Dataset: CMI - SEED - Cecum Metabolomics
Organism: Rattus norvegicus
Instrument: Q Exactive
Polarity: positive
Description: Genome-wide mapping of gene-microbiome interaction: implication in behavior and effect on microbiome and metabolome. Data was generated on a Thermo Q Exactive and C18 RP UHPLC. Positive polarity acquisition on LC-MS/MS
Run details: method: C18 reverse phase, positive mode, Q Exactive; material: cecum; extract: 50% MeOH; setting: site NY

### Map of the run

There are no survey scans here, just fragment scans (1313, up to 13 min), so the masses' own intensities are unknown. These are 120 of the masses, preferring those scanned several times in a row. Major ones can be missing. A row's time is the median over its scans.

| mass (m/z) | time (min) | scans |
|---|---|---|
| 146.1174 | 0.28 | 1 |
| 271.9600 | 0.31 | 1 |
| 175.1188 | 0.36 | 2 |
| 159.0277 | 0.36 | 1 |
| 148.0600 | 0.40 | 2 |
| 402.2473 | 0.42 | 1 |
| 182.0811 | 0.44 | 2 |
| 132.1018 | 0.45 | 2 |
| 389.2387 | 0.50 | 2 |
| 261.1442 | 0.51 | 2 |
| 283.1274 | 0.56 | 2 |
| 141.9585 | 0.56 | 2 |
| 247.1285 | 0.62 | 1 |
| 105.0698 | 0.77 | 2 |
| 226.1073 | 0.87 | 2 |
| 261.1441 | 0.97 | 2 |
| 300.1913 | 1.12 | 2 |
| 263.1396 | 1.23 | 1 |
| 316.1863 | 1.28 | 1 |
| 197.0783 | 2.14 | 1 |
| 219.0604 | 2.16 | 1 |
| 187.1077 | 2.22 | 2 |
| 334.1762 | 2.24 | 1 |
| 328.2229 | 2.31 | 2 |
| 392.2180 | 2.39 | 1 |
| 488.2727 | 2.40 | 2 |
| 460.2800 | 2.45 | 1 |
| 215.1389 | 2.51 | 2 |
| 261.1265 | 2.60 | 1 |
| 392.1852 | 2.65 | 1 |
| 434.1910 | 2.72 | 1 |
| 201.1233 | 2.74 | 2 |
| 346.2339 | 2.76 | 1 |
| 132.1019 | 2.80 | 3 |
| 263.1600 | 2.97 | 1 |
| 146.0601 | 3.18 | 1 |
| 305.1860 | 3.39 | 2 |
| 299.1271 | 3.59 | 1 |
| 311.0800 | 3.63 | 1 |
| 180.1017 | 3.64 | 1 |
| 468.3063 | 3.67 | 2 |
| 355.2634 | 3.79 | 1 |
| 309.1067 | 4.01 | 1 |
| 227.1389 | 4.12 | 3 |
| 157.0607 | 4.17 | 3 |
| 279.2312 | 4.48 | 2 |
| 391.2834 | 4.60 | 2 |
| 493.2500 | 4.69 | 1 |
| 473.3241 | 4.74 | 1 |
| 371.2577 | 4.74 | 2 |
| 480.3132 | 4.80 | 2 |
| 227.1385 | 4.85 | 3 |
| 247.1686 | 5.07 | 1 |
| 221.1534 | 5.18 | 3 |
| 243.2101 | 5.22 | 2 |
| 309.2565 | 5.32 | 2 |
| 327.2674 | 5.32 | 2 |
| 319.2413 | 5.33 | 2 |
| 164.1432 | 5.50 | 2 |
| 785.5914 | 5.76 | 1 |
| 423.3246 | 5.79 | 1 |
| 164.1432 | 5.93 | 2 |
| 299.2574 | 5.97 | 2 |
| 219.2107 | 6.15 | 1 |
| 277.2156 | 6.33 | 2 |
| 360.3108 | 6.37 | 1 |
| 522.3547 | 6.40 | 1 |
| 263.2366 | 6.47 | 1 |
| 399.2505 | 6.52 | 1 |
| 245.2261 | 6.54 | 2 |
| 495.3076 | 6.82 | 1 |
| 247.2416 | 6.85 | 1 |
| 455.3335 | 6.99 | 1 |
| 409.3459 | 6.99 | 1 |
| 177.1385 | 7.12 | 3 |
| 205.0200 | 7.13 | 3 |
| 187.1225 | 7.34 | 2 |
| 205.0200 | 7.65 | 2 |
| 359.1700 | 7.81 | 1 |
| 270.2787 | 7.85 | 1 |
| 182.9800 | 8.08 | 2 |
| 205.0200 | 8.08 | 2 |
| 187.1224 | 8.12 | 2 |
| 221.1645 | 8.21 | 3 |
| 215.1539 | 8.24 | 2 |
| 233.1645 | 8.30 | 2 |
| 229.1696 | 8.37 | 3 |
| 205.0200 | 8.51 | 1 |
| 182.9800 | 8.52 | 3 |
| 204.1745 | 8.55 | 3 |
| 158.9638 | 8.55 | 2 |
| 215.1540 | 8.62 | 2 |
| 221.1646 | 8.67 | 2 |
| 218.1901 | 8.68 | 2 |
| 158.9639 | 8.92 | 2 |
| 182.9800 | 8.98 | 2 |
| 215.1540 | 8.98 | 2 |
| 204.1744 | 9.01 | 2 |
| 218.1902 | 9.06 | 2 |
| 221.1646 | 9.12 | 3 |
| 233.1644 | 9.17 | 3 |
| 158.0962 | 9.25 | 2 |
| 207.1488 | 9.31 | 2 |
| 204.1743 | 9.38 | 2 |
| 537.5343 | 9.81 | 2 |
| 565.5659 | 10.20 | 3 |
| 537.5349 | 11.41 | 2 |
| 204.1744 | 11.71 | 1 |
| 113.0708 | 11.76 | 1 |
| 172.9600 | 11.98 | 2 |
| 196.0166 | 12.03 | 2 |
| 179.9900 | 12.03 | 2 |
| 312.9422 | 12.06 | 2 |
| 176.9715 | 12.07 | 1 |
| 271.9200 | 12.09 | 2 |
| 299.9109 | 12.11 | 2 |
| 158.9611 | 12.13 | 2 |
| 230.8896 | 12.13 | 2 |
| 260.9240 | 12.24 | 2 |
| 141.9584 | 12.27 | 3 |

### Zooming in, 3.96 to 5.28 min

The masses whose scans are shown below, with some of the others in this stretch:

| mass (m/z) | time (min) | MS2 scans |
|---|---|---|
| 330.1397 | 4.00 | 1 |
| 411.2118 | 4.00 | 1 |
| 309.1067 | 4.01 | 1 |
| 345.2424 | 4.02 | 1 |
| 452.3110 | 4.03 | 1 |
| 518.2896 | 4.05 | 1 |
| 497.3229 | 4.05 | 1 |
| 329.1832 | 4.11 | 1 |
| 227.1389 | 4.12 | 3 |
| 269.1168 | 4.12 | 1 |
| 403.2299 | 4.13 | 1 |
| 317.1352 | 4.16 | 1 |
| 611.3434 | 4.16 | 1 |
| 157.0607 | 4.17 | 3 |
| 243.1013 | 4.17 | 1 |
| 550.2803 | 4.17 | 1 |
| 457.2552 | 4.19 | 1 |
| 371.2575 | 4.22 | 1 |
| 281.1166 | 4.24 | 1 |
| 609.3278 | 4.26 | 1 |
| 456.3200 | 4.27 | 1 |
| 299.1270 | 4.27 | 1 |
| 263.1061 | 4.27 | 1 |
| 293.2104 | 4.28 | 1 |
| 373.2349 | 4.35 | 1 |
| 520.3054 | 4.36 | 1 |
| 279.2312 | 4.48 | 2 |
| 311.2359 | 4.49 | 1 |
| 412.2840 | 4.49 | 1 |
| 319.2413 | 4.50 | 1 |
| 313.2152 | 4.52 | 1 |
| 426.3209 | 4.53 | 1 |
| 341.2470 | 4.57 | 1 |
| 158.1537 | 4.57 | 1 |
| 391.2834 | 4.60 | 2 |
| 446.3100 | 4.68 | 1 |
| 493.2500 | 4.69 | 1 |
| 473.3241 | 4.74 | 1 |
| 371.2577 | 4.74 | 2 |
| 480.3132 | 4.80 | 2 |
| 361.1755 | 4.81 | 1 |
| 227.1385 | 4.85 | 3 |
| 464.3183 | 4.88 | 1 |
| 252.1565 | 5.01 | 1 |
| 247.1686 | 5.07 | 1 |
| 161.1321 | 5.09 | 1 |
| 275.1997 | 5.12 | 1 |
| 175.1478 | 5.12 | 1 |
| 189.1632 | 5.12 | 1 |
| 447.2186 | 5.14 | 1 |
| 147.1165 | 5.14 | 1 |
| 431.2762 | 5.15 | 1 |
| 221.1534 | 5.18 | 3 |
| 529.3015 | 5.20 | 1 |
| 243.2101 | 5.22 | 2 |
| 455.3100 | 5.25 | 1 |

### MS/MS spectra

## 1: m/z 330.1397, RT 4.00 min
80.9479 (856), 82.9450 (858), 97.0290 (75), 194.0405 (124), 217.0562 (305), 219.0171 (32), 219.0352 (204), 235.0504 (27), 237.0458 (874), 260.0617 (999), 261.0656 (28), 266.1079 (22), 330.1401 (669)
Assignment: The ion is C12H20N5O6+. Another ion of the same compound would help confirm this. Much of the strong signal is not assigned to this ion.

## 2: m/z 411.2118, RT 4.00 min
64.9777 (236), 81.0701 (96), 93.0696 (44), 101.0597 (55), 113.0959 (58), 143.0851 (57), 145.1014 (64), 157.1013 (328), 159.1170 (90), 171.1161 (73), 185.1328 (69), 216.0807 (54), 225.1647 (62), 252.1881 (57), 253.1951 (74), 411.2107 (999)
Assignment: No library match. No formula scored well. By mass alone: 171.1161 C13H15+, 159.1170 C12H15+, 157.1013 C12H13+, 145.1014 C11H13+, 143.0851 C11H11+, 113.0959 C7H13O+, 101.0597 C5H9O2+, 93.0696 C7H9+, 81.0701 C6H9+.

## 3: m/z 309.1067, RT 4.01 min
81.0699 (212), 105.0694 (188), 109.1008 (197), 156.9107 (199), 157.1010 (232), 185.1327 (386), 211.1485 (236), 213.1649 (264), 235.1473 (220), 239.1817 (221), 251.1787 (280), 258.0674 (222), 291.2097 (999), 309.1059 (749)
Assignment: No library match. No formula scored well. By mass alone: 157.1010 C12H13+, 109.1008 C8H13+, 105.0694 C8H9+, 81.0699 C6H9+.

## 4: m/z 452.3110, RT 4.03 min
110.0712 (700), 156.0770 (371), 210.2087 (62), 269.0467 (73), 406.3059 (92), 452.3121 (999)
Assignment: Ion C24H42N3O5+, likely [M+H]+ of C24H41N3O5; structure open. Confidence 0.75.
Ranked candidates for C24H41N3O5 [M+H]+:
- O=C(O)CCCCCCCCCCCCCCCCC(=O)NC(Cc1cnc[nH]1)C(=O)O (in silico): 0.10
- something else: 0.90
Peaks:
- 452.3121: C24H42N3O5+ precursor
- 406.3059: C23H40N3O3+ (CH2O2 lost)
- 156.0770: C6H10N3O2+
- 110.0712: C5H8N3+

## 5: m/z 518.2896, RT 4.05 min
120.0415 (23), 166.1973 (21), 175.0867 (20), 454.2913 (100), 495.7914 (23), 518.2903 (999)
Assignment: Best ion formula, uncertain: C27H45NNaO5S+. A better scan would help confirm this. Confidence 0.79.
Peaks:
- 518.2903: C27H45NNaO5S+ precursor
- 454.2913: C26H41NNaO4+ (CH4OS lost)
- 120.0415: C5H7NNaO+

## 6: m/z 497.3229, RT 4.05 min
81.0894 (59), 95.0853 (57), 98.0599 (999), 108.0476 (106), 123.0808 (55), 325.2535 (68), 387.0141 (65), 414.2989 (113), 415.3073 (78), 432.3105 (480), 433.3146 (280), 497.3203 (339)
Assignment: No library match. No formula scored well. By mass alone: 123.0808 C8H11O+, 98.0599 C5H8NO+, 95.0853 C7H11+.

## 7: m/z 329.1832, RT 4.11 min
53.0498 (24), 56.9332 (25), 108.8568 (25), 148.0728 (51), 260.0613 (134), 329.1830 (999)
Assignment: Best ion formula, uncertain: C17H26N2NaO3+. A better scan would help confirm this.

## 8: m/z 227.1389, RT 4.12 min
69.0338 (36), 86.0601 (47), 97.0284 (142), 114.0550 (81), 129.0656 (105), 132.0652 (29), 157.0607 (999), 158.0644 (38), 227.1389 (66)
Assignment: Likely pentobarbital, CCCC(C)C1(CC)C(=O)NC(=O)NC1=O (C11H18N2O3, [M+H]+). Confidence 0.74. Likely class: Azolidines.
Ranked candidates for C11H18N2O3 [M+H]+:
- pentobarbital, CCCC(C)C1(CC)C(=O)NC(=O)NC1=O: 0.74
- something else: 0.26
Peaks:
- 227.1389: C11H19N2O3+ precursor
- 157.0607: C6H9N2O3+ (piece *C1(CC)C(=O)NC(=O)NC1=O)
- 129.0656: C5H9N2O2+ (C6H10O lost)
- 114.0550: C5H8NO2+ (C6H11NO lost)
- 97.0284: C5H5O2+ (C6H14N2O lost)
- 86.0601: C4H8NO+ (C7H11NO2 lost)

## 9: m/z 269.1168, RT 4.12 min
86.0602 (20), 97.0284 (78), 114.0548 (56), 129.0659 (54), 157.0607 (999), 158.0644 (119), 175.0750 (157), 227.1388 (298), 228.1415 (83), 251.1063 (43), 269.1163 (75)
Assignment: The ion is C17H17O3+. A better scan would help confirm this. Much of the strong signal is not assigned to this ion.

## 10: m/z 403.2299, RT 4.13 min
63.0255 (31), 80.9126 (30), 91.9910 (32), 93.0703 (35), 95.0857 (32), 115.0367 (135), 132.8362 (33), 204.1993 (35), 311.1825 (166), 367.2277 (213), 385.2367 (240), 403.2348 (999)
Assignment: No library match. No formula scored well. By mass alone: 95.0857 C7H11+, 93.0703 C7H9+.

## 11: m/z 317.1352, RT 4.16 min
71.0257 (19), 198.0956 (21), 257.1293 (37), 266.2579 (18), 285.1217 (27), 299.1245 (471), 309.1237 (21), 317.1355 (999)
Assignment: The ion is C16H22NaO5+. A better scan would help confirm this. Confidence 0.91.
Peaks:
- 317.1355: C16H22NaO5+ precursor
- 299.1245: C16H20NaO4+ (H2O lost)

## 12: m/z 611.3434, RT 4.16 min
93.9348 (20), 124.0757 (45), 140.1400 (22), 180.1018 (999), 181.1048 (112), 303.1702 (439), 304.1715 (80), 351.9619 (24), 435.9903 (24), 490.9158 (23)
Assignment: Best ion formula, uncertain: C33H47N4O7+. Confidence 0.88. Likely class: Tetrapyrroles and derivatives.
Peaks:
- 303.1702: C17H23N2O3+
- 180.1018: C10H14NO2+
- 124.0757: C7H10NO+

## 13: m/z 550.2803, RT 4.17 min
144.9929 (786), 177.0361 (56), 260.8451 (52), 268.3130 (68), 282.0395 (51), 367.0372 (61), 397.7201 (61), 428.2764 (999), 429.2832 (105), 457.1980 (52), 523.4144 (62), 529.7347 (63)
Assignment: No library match. Candidate ion formulas, none certain: C27H45NNaO7S+ 0.20.

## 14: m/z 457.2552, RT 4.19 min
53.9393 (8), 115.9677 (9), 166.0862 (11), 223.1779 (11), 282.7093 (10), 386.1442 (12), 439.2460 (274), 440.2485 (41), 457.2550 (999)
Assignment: The ion is C25H38NaO6+. A better scan would help confirm this. Confidence 0.93.
Peaks:
- 457.2550: C25H38NaO6+ precursor
- 439.2460: C25H36NaO5+ (H2O lost)

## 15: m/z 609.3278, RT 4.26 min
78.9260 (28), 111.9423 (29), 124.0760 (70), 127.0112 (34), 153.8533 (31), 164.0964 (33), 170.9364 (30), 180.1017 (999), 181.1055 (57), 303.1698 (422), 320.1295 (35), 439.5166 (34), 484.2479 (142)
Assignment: Ion C33H45N4O7+, likely [M+H]+ of C33H44N4O7; structure open. Confidence 0.85. Likely class: Tetrapyrroles and derivatives.
Peaks:
- 484.2479: C31H34NO4+
- 303.1698: C17H23N2O3+
- 180.1017: C10H14NO2+
- 124.0760: C7H10NO+

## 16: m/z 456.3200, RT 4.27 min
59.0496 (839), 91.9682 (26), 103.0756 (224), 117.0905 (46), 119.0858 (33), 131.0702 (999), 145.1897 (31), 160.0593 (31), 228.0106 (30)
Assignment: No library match. Candidate ion formulas, none certain: C27H42N3O3+ 0.08. By mass alone: 131.0702 C6H11O3+, 103.0756 C5H11O2+, 59.0496 C3H7O+.

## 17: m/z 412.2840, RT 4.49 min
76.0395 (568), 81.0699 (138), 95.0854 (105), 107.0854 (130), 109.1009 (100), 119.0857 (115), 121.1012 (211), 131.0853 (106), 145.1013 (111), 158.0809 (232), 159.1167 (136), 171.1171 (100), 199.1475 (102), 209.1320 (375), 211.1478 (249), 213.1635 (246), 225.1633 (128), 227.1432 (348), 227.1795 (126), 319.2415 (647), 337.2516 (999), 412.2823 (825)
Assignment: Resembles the [M+H-2H2O]+ spectrum of glycodeoxycholic acid (CC(CCC(=O)NCC(=O)O)C1CCC2C3CCC4CC(O)CCC4(C)C3CC(O)C12C, m/z 414.3003); the precursor differs by -H2. Ion formula C26H38NO3+. The link is tentative.
Peaks:
- 412.2823: C26H38NO3+ precursor
- 337.2516: C24H33O+ (C2H5NO2 lost)
- 319.2415: C24H31+ (C2H7NO3 lost)
- 227.1795: C17H23+ (C9H15NO3 lost)
- 227.1432: C16H19O+ (C10H19NO2 lost)
- 225.1633: C17H21+ (C9H17NO3 lost)
- 213.1635: C16H21+ (C10H17NO3 lost)
- 211.1478: C16H19+
- 209.1320: C16H17+
- 199.1475: C15H19+
- 171.1171: C13H15+
- 159.1167: C12H15+
- 158.0809: C7H12NO3+
- 145.1013: C11H13+
- 131.0853: C10H11+
- 121.1012: C9H13+
- 119.0857: C9H11+
- 109.1009: C8H13+
- 107.0854: C8H11+
- 95.0854: C7H11+
- 81.0699: C6H9+
- 76.0395: C2H6NO2+

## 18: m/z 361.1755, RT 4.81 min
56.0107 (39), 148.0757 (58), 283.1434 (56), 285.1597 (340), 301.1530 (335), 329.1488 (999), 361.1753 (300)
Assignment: The ion is C19H25N2O5+. Confidence 0.97.
Peaks:
- 361.1753: C19H25N2O5+ precursor
- 329.1488: C18H21N2O4+ (CH4O lost)
- 301.1530: C17H21N2O3+ (C2H4O2 lost)
- 285.1597: C17H21N2O2+ (C2H4O3 lost)
- 283.1434: C17H19N2O2+ (C2H6O3 lost)
- 148.0757: C9H10NO+

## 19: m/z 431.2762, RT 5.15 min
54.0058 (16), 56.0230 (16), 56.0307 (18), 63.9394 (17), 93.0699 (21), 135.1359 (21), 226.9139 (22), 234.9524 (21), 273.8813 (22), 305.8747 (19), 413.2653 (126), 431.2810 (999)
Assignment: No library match. Candidate ion formulas, none certain: C21H39N2O7+ 0.10. Mass differences fit H2O to 413.2653. By mass alone: 93.0699 C7H9+.

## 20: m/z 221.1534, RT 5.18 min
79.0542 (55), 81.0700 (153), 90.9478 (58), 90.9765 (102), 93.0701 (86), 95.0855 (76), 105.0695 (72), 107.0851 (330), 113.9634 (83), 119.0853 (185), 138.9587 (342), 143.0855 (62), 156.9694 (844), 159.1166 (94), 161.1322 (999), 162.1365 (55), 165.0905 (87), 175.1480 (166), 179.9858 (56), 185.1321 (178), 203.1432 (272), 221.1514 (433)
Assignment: Ion C14H21O2+, likely [M+H]+ of C14H20O2; structure open. Confidence 0.89.
Ranked candidates for C14H20O2 [M+H]+:
- C=C1CCCC2(C)CC3OC(=O)CC3CC12: 0.10
- something else: 0.90
Peaks:
- 221.1514: C14H21O2+ precursor
- 203.1432: C14H19O+ (H2O lost)
- 185.1321: C14H17+ (2 H2O lost)
- 175.1480: C13H19+ (CH2O2 lost)
- 165.0905: C10H13O2+ (C4H8 lost)
- 161.1322: C12H17+ (C2H4O2 lost)
- 159.1166: C12H15+ (C2H6O2 lost)
- 143.0855: C11H11+
- 119.0853: C9H11+ (C5H10O2 lost)
- 107.0851: C8H11+ (C6H10O2 lost)
- 105.0695: C8H9+ (C6H12O2 lost)
- 95.0855: C7H11+ (C7H10O2 lost)
- 93.0701: C7H9+ (C7H12O2 lost)
- 81.0700: C6H9+ (C8H12O2 lost)
- 79.0542: C6H7+ (C8H14O2 lost)

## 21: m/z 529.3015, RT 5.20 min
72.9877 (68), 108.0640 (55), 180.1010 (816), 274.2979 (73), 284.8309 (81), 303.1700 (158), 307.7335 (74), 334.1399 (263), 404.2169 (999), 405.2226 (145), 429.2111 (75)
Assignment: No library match. Candidate ion formulas, none certain: C28H41N4O6+ 0.10.

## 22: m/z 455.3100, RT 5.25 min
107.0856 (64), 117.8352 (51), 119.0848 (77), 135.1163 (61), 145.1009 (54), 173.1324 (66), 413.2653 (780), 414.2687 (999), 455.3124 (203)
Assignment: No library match. No formula scored well. By mass alone: 173.1324 C13H17+, 145.1009 C11H13+, 135.1163 C10H15+, 119.0848 C9H11+, 107.0856 C8H11+.

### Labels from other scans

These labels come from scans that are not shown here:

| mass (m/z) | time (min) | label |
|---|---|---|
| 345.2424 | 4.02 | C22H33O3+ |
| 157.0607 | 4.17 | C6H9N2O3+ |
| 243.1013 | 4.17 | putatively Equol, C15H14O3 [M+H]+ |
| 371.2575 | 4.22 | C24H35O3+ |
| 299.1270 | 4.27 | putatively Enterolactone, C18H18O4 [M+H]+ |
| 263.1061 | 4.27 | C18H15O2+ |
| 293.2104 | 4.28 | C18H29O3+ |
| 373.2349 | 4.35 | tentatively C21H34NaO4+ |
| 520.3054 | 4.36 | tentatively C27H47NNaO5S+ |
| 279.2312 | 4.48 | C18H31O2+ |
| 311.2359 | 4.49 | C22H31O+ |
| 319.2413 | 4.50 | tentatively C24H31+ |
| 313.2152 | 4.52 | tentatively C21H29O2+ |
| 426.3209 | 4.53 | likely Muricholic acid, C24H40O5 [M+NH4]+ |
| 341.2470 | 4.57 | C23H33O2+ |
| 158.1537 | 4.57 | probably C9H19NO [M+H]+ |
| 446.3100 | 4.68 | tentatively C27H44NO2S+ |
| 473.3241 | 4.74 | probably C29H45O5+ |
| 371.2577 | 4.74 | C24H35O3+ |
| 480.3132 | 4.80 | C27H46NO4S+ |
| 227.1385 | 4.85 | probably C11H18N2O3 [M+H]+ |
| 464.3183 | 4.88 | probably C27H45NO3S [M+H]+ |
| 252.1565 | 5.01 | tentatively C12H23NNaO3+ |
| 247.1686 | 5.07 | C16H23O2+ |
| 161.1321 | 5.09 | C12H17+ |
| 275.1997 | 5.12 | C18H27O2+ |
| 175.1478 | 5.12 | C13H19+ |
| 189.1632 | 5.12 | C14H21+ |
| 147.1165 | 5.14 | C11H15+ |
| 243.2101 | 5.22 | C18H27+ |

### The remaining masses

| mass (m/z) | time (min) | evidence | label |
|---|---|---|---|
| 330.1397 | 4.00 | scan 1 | probably C12H20N5O6+ (the spectrum may be mixed) |
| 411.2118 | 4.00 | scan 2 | unassigned |
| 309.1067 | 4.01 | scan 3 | unassigned |
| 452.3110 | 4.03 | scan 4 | probably C24H41N3O5 [M+H]+ |
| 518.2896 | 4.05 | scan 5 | tentatively C27H45NNaO5S+ |
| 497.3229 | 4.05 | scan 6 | unassigned |
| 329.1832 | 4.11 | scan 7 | tentatively C17H26N2NaO3+ |
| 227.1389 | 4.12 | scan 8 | likely pentobarbital, C11H18N2O3 [M+H]+ |
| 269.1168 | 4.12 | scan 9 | probably C17H17O3+ (the spectrum may be mixed) |
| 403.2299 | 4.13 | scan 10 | unassigned |
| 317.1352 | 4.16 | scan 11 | probably C16H22NaO5+ |
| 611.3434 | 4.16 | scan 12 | tentatively C33H47N4O7+ |
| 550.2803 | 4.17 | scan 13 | unassigned |
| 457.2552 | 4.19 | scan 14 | probably C25H38NaO6+ |
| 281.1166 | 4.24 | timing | probably [M+H-H2O]+ of the molecule that gives 299.1270 (putatively Enterolactone) |
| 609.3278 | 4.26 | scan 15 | probably C33H44N4O7 [M+H]+ |
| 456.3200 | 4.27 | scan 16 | unassigned |
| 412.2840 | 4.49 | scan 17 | C26H38NO3+ |
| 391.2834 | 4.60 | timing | probably [M+H-H2O]+ of the molecule that gives 426.3209 (likely Muricholic acid) |
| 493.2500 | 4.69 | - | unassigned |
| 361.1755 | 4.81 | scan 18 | C19H25N2O5+ |
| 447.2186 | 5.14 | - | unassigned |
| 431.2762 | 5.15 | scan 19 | unassigned |
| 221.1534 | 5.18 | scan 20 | probably C14H20O2 [M+H]+ |
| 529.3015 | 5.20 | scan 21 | unassigned |
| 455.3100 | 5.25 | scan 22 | unassigned |

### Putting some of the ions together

- At 4.27 min, 2 masses probably come from one molecule, putatively Enterolactone (C18H18O4): 299.1270 [M+H]+ and 281.1166 [M+H-H2O]+.
- At 4.53 min, 2 masses probably come from one molecule, likely Muricholic acid (C24H40O5): 426.3209 [M+NH4]+ and 391.2834 [M+H-H2O]+.